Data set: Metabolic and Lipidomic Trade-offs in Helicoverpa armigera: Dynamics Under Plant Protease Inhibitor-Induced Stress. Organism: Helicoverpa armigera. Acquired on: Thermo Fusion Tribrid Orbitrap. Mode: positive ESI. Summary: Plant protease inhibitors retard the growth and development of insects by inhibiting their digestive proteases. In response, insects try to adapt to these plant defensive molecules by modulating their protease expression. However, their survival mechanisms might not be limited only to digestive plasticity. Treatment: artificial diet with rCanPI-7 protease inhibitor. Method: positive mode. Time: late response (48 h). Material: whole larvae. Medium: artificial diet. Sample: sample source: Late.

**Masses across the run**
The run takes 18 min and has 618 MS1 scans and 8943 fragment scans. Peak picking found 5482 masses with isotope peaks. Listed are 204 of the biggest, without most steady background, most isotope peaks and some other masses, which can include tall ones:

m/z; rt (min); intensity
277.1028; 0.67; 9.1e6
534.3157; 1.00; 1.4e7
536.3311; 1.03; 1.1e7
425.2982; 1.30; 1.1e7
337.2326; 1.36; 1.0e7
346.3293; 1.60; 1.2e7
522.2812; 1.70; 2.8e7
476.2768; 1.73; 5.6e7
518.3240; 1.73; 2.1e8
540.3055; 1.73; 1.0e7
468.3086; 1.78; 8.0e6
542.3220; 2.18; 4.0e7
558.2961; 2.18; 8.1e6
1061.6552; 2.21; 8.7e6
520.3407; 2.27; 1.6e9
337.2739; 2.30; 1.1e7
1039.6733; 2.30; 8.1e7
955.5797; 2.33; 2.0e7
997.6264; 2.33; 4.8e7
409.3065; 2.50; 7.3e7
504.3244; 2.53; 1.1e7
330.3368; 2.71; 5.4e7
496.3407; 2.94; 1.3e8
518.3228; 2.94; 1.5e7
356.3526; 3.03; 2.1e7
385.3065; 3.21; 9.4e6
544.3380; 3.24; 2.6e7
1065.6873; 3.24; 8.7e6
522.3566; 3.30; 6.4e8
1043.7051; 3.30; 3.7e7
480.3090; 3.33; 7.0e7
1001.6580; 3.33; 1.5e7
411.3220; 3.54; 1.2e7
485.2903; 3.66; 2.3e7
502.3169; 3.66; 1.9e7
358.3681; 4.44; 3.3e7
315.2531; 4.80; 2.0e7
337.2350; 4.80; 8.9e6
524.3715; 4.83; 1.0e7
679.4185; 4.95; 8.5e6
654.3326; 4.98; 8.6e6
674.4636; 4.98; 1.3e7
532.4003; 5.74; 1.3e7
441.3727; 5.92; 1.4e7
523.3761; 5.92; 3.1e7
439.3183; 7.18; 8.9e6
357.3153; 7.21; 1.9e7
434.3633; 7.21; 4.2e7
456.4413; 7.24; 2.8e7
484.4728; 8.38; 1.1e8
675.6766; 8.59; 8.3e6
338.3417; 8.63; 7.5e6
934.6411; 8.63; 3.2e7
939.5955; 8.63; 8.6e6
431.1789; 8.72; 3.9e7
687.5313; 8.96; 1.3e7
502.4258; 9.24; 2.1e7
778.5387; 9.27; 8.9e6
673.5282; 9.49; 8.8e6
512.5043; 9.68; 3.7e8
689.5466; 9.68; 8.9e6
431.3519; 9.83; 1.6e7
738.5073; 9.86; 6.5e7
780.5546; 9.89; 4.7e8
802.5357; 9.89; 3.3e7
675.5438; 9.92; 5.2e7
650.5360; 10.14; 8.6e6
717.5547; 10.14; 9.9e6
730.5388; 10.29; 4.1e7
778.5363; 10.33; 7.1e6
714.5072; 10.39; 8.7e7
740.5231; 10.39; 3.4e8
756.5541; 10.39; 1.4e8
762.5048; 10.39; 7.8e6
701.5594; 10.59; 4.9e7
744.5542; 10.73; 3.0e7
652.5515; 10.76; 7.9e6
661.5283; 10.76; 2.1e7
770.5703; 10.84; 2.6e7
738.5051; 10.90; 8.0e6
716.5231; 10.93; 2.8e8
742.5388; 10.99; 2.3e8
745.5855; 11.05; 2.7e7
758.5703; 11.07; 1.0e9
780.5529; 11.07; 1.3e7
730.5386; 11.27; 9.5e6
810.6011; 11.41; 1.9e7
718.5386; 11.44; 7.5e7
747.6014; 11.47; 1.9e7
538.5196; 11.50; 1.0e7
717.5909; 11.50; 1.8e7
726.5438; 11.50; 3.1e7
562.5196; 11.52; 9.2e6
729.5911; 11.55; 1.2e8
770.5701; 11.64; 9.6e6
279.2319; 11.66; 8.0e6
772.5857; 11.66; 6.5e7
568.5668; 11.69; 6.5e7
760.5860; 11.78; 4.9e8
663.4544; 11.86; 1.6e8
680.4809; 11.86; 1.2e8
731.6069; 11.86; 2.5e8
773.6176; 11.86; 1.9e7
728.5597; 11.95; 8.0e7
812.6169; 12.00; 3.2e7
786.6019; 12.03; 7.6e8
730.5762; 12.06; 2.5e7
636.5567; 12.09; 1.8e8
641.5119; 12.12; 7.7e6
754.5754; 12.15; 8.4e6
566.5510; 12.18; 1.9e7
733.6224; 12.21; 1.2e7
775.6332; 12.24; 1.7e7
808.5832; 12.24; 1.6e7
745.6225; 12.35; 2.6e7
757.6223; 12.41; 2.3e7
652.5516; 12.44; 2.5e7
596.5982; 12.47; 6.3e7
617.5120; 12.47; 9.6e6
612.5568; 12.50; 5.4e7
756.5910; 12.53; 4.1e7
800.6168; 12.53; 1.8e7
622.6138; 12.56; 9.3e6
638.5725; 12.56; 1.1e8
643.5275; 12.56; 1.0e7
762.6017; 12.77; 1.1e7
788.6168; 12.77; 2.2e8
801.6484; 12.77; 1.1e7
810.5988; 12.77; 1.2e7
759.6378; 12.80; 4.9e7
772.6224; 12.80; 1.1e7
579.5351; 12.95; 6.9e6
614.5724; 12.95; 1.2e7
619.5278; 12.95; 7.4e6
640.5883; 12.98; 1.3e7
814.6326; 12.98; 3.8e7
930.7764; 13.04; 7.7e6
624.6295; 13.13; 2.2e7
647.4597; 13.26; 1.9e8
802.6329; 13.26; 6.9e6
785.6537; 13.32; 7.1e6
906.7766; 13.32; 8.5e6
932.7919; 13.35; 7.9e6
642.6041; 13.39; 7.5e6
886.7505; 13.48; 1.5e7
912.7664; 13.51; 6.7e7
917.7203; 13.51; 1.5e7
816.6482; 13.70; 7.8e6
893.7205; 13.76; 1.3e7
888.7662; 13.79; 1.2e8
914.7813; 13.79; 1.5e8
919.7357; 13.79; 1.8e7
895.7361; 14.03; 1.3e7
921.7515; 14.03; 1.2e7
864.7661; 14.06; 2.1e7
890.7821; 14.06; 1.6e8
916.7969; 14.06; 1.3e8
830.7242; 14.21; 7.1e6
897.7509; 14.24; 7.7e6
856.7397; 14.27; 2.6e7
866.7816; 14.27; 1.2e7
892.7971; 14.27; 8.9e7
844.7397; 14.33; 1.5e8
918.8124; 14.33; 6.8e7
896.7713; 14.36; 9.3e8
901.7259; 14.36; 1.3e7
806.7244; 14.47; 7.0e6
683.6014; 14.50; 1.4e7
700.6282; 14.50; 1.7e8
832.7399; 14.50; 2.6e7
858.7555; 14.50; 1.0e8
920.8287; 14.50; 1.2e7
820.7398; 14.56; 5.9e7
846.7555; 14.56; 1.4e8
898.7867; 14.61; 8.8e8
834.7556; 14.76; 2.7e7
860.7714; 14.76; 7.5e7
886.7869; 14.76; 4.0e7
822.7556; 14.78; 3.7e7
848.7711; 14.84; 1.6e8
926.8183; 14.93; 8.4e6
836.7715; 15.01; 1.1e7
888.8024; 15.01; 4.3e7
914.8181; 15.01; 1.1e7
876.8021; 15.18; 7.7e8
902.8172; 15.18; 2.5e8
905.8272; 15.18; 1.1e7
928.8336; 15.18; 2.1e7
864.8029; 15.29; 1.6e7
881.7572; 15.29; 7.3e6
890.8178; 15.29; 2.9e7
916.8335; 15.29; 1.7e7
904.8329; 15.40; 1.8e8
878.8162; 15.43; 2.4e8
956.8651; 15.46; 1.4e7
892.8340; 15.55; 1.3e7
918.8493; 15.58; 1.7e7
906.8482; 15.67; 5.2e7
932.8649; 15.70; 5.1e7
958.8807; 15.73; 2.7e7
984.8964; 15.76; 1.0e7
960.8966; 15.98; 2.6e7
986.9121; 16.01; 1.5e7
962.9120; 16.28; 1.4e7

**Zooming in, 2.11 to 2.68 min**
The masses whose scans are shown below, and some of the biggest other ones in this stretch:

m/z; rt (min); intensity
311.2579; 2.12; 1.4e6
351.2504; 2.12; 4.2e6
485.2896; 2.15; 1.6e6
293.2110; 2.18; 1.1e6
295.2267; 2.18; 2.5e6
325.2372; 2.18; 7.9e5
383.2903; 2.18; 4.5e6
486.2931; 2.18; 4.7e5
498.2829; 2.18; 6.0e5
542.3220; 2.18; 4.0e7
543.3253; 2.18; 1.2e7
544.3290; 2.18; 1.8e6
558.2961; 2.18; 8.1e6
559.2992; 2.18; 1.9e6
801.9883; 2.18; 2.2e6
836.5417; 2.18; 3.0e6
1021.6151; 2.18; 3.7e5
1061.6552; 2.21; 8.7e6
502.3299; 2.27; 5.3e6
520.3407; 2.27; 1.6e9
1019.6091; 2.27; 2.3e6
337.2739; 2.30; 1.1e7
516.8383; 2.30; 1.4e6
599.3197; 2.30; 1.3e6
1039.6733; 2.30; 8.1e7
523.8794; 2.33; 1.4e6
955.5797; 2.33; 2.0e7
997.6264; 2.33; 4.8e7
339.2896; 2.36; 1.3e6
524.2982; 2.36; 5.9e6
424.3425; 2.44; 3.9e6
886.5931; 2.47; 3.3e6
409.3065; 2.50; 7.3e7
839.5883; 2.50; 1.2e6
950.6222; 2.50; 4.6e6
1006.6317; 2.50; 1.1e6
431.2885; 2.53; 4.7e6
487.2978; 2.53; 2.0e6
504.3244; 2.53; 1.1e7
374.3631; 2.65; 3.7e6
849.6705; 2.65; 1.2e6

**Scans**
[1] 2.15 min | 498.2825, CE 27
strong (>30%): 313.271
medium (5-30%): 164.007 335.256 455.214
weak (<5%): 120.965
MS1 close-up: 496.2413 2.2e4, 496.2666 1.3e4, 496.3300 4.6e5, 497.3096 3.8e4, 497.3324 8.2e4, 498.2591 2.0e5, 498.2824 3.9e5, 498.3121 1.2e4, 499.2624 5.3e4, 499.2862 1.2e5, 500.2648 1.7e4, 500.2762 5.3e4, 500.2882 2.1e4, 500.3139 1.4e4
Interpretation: Ion formula C22H45NO9P+; adduct and structure open. A better scan would help confirm this. (p = 0.95).
Assigned peaks: 335.256: C21H35O3+ | 313.271: C19H37O3+

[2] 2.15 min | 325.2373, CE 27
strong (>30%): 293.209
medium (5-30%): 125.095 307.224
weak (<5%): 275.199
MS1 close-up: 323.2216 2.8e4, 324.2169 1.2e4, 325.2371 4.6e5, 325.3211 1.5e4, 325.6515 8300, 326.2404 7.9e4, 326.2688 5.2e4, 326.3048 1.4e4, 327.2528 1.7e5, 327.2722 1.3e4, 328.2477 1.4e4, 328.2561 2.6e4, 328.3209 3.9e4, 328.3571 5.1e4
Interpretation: A weak lead: FA 18:3;O2 methyl ester, C19H32O4, [M+H]+. (p = 0.66).
Assigned peaks: 307.224: C19H31O3+ (loss of H2O) | 293.209: C18H29O3+ (loss of CH4O) | 275.199: C18H27O2+ | 125.095: C8H13O+

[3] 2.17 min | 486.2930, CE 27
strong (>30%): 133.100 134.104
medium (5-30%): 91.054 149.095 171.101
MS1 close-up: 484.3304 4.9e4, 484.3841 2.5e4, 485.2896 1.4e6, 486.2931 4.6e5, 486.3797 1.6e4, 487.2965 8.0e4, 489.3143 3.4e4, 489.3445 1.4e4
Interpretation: [M+H]+ of C29H40O6; best candidate, uncertain: CCCc1ccc(C2OC(C(O)CO)C3OC(c4ccc(CCC)cc4)OC(CCC)C3O2)cc1. The selected precursor is its M+1 isotope peak. (p = 0.69)

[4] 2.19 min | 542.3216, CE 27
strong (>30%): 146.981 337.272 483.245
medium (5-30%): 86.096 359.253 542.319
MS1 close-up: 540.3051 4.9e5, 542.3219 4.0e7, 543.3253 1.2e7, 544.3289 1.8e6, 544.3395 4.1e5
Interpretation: Ion formula C26H50NNaO7P+; adduct and structure open. (p = 0.96).
Assigned peaks: 542.319: C26H50NNaO7P+ (precursor) | 483.245: C23H41NaO7P+ (loss of C3H9N) | 359.253: C21H36NaO3+ | 337.272: C21H37O3+ | 146.981: C2H5NaO4P+ | 86.096: C5H12N+

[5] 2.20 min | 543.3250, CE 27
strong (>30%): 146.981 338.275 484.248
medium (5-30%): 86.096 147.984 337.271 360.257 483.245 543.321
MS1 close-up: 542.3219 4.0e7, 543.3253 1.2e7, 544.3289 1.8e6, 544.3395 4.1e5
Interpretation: Probably LPC 18:2, C26H50NO7P, as [M+Na]+. The selected precursor is its M+1 isotope peak. (p = 0.85)

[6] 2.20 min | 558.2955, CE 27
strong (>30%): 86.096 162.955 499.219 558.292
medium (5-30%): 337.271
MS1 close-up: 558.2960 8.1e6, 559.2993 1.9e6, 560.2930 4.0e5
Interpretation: Likely formula C26H50NO7P ([M+K]+, ion C26H50KNO7P+). (p = 0.75).
Assigned peaks: 558.292: C26H50KNO7P+ (precursor) | 499.219: C23H41KO7P+ (loss of C3H9N) | 337.271: C21H37O3+ | 162.955: C2H5KO4P+ | 86.096: C5H12N+

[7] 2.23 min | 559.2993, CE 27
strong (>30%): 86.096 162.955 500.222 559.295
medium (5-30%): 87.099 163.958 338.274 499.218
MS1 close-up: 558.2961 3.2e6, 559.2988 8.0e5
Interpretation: A weak lead: LPC 18:2 or its isomer PC O-18:2, C26H50NO7P, [M+K]+. The selected precursor is its M+1 isotope peak. (p = 0.70)

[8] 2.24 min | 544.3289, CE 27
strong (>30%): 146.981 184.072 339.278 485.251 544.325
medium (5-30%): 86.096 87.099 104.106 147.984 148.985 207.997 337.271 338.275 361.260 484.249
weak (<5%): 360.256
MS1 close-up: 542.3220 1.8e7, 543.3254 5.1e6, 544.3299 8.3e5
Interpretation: Ion formula probably C26H50NNaO7P+. (p = 0.85) Class: Glycerophospholipids. The selected precursor is its M+2 isotope peak.

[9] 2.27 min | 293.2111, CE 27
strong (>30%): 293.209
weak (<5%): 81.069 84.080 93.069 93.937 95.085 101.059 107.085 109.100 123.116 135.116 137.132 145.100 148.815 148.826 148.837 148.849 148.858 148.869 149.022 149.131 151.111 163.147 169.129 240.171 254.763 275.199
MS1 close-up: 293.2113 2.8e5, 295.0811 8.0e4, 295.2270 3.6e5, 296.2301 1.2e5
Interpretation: Neutral losses: H2O to 275.199. Low-mass fragments fit 163.147 C12H19+, 151.111 C10H15O+, 149.131 C11H17+, 145.100 C11H13+, 137.132 C10H17+, 135.116 C10H15+, 123.116 C9H15+, 109.100 C8H13+, 107.085 C8H11+, 101.059 C5H9O2+, 95.085 C7H11+, 93.069 C7H9+, 84.080 C5H10N+, 81.069 C6H9+. Commonly read as 84.080 (lysine or pipecolate immonium), though other structures fit.

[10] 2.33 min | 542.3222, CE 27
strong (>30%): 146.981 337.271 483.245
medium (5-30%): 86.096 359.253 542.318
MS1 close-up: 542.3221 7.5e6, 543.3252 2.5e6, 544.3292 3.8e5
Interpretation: Elutes with scan 6, and the two masses fit one molecule, C26H50NO7P, as [M+K]+ there and [M+Na]+ here. So this ion is probably C26H50NNaO7P+.
Assigned peaks: 542.318: C26H50NNaO7P+ (precursor) | 483.245: C23H41NaO7P+ (loss of C3H9N) | 359.253: C21H36NaO3+ | 337.271: C21H37O3+ | 146.981: C2H5NaO4P+ | 86.096: C5H12N+

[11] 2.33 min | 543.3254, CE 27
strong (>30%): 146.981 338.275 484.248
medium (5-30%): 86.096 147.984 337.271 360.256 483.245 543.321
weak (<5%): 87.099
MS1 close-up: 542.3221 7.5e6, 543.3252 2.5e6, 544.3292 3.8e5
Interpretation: Probably LPC 18:2, C26H50NO7P, as [M+Na]+. The selected precursor is its M+1 isotope peak. (p = 0.85)

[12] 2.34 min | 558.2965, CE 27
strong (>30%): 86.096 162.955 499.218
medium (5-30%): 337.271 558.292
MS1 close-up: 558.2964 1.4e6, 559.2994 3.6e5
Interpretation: Likely formula C26H50NO7P ([M+K]+, ion C26H50KNO7P+). (p = 0.75).
Assigned peaks: 558.292: C26H50KNO7P+ (precursor) | 499.218: C23H41KO7P+ (loss of C3H9N) | 337.271: C21H37O3+ | 162.955: C2H5KO4P+ | 86.096: C5H12N+

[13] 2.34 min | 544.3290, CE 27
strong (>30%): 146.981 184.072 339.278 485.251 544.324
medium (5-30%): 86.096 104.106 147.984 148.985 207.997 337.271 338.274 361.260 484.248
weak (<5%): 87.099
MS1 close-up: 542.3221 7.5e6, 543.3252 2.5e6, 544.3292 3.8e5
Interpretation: Ion formula probably C26H50NNaO7P+. (p = 0.85) Class: Glycerophospholipids. The selected precursor is its M+2 isotope peak.

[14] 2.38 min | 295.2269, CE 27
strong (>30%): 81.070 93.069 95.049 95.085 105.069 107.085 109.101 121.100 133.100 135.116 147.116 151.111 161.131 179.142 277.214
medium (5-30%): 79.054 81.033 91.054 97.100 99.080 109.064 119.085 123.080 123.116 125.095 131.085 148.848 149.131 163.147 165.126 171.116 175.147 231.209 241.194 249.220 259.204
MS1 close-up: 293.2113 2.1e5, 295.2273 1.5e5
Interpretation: Ion formula C18H31O3+; adduct and structure open. (p = 1.00).
Assigned peaks: 277.214: C18H29O2+ (loss of H2O) | 259.204: C18H27O+ (loss of 2 H2O) | 249.220: C17H29O+ (loss of CH2O2) | 241.194: C18H25+ (loss of 3 H2O) | 231.209: C17H27+ (loss of CH2O2 + H2O) | 179.142: C12H19O+ | 175.147: C13H19+ | 165.126: C11H17O+ | 163.147: C12H19+ | 161.131: C12H17+ | 151.111: C10H15O+ | 149.131: C11H17+ | 147.116: C11H15+ | 135.116: C10H15+ | 133.100: C10H13+ | 131.085: C10H11+ | 125.095: C8H13O+ | 123.116: C9H15+ | 123.080: C8H11O+ | 121.100: C9H13+ | 119.085: C9H11+ | 109.101: C8H13+ | 109.064: C7H9O+ | 107.085: C8H11+ | 105.069: C8H9+ | 99.080: C6H11O+ | 97.100: C7H13+ | 95.085: C7H11+ | 95.049: C6H7O+ | 93.069: C7H9+ | 91.054: C7H7+ | 81.070: C6H9+ | 81.033: C5H5O+ | 79.054: C6H7+

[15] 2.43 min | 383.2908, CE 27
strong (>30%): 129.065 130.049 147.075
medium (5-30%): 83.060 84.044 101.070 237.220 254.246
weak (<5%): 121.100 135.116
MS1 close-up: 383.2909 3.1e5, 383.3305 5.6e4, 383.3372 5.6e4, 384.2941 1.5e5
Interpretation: Lipid FA 16:1 amide of glutamine (C21H38N2O4, [M+H]+), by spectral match.
Assigned peaks: 254.246: C16H32NO+ | 237.220: C16H29O+ | 147.075: C5H11N2O3+ | 135.116: C10H15+ | 130.049: C5H8NO3+ | 129.065: C5H9N2O2+ | 121.100: C9H13+ | 101.070: C4H9N2O+ | 84.044: C4H6NO+ | 83.060: C4H7N2+

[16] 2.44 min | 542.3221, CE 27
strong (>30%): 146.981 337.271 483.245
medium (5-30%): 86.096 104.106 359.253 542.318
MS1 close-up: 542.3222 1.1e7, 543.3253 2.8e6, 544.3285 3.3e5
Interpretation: This mass peaks at the same time as that of scan 6, and the two masses fit one molecule, C26H50NO7P, as [M+K]+ there and [M+Na]+ here. That would make the ion C26H50NNaO7P+.
Assigned peaks: 542.318: C26H50NNaO7P+ (precursor) | 483.245: C23H41NaO7P+ (loss of C3H9N) | 359.253: C21H36NaO3+ | 337.271: C21H37O3+ | 146.981: C2H5NaO4P+ | 104.106: C5H14NO+ | 86.096: C5H12N+

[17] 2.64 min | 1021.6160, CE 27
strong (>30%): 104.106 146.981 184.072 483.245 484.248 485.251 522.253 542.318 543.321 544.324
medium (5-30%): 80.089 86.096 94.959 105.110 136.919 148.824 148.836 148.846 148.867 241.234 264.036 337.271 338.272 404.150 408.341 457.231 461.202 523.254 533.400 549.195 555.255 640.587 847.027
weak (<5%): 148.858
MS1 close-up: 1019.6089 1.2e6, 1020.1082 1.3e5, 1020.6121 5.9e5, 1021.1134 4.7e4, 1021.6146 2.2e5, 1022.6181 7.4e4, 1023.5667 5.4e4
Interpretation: Low-mass fragments fit 104.106 C5H14NO+, 86.096 C5H12N+. Commonly read as 104.106 (choline), though other structures fit.

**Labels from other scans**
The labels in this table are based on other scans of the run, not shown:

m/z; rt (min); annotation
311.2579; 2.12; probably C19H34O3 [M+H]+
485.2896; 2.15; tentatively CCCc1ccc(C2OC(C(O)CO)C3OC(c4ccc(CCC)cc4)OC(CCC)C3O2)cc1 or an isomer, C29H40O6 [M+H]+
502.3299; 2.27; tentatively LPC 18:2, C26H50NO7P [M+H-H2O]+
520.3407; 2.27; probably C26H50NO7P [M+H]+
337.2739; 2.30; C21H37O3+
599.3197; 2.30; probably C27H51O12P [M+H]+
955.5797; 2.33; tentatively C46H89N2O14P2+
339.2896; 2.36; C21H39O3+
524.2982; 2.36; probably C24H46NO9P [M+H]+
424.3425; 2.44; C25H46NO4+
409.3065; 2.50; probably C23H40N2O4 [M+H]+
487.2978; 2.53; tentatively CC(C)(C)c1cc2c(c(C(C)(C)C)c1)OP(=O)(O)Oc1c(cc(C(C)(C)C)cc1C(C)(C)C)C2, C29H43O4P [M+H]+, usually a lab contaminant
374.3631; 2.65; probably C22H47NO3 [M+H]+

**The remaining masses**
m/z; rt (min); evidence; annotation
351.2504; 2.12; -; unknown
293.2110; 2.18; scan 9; unknown
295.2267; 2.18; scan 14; C18H31O3+
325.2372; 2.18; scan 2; tentatively FA 18:3;O2 methyl ester, C19H32O4 [M+H]+
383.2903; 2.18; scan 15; putatively FA 16:1 amide of glutamine, C21H38N2O4 [M+H]+
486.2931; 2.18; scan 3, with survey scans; probably an isotope peak of 485.2896
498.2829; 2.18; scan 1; probably C22H45NO9P+
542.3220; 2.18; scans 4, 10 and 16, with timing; probably [M+Na]+ of the molecule that gives 558.2961 (C26H50NO7P)
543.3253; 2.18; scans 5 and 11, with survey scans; probably an isotope peak of 542.3220
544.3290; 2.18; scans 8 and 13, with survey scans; probably an isotope peak of 542.3220
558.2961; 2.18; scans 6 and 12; probably C26H50NO7P [M+K]+
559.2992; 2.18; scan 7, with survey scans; probably an isotope peak of 558.2961
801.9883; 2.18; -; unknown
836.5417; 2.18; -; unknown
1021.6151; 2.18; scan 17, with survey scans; probably an isotope peak of 1019.6091
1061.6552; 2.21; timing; probably [2M+Na]+ of the molecule that gives 502.3299 (tentatively LPC 18:2)
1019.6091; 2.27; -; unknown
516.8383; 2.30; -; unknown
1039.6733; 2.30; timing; probably [2M+H]+ of the molecule that gives 520.3407 (C26H50NO7P)
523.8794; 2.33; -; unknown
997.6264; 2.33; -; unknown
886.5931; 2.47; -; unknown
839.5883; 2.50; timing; probably [2M+Na]+ of the molecule that gives 409.3065 (C23H40N2O4)
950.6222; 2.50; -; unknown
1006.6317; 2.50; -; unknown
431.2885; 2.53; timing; probably [M+Na]+ of the molecule that gives 409.3065 (C23H40N2O4)
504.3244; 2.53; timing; probably [M+NH4]+ of the molecule that gives 487.2978 (C29H43O4P), usually a lab contaminant
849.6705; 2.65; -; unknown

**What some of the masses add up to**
- At 2.18 min, 2 masses probably come from one molecule, C26H50NO7P: 558.2961 [M+K]+ and 542.3220 [M+Na]+.
- At 2.27 min, 2 masses probably come from one molecule, tentatively LPC 18:2 (C26H50NO7P): 502.3299 [M+H-H2O]+ and 1061.6552 [2M+Na]+.
- At 2.27 min, 2 masses probably come from one molecule, C26H50NO7P: 520.3407 [M+H]+ and 1039.6733 [2M+H]+.
- At 2.50 min, 3 masses probably come from one molecule, C23H40N2O4: 409.3065 [M+H]+, 431.2885 [M+Na]+ and 839.5883 [2M+Na]+.
- At 2.53 min, 2 masses probably come from one molecule, tentatively CC(C)(C)c1cc2c(c(C(C)(C)C)c1)OP(=O)(O)Oc1c(cc(C(C)(C)C)cc1C(C)(C)C)C2 (C29H43O4P), usually a lab contaminant: 487.2978 [M+H]+ and 504.3244 [M+NH4]+.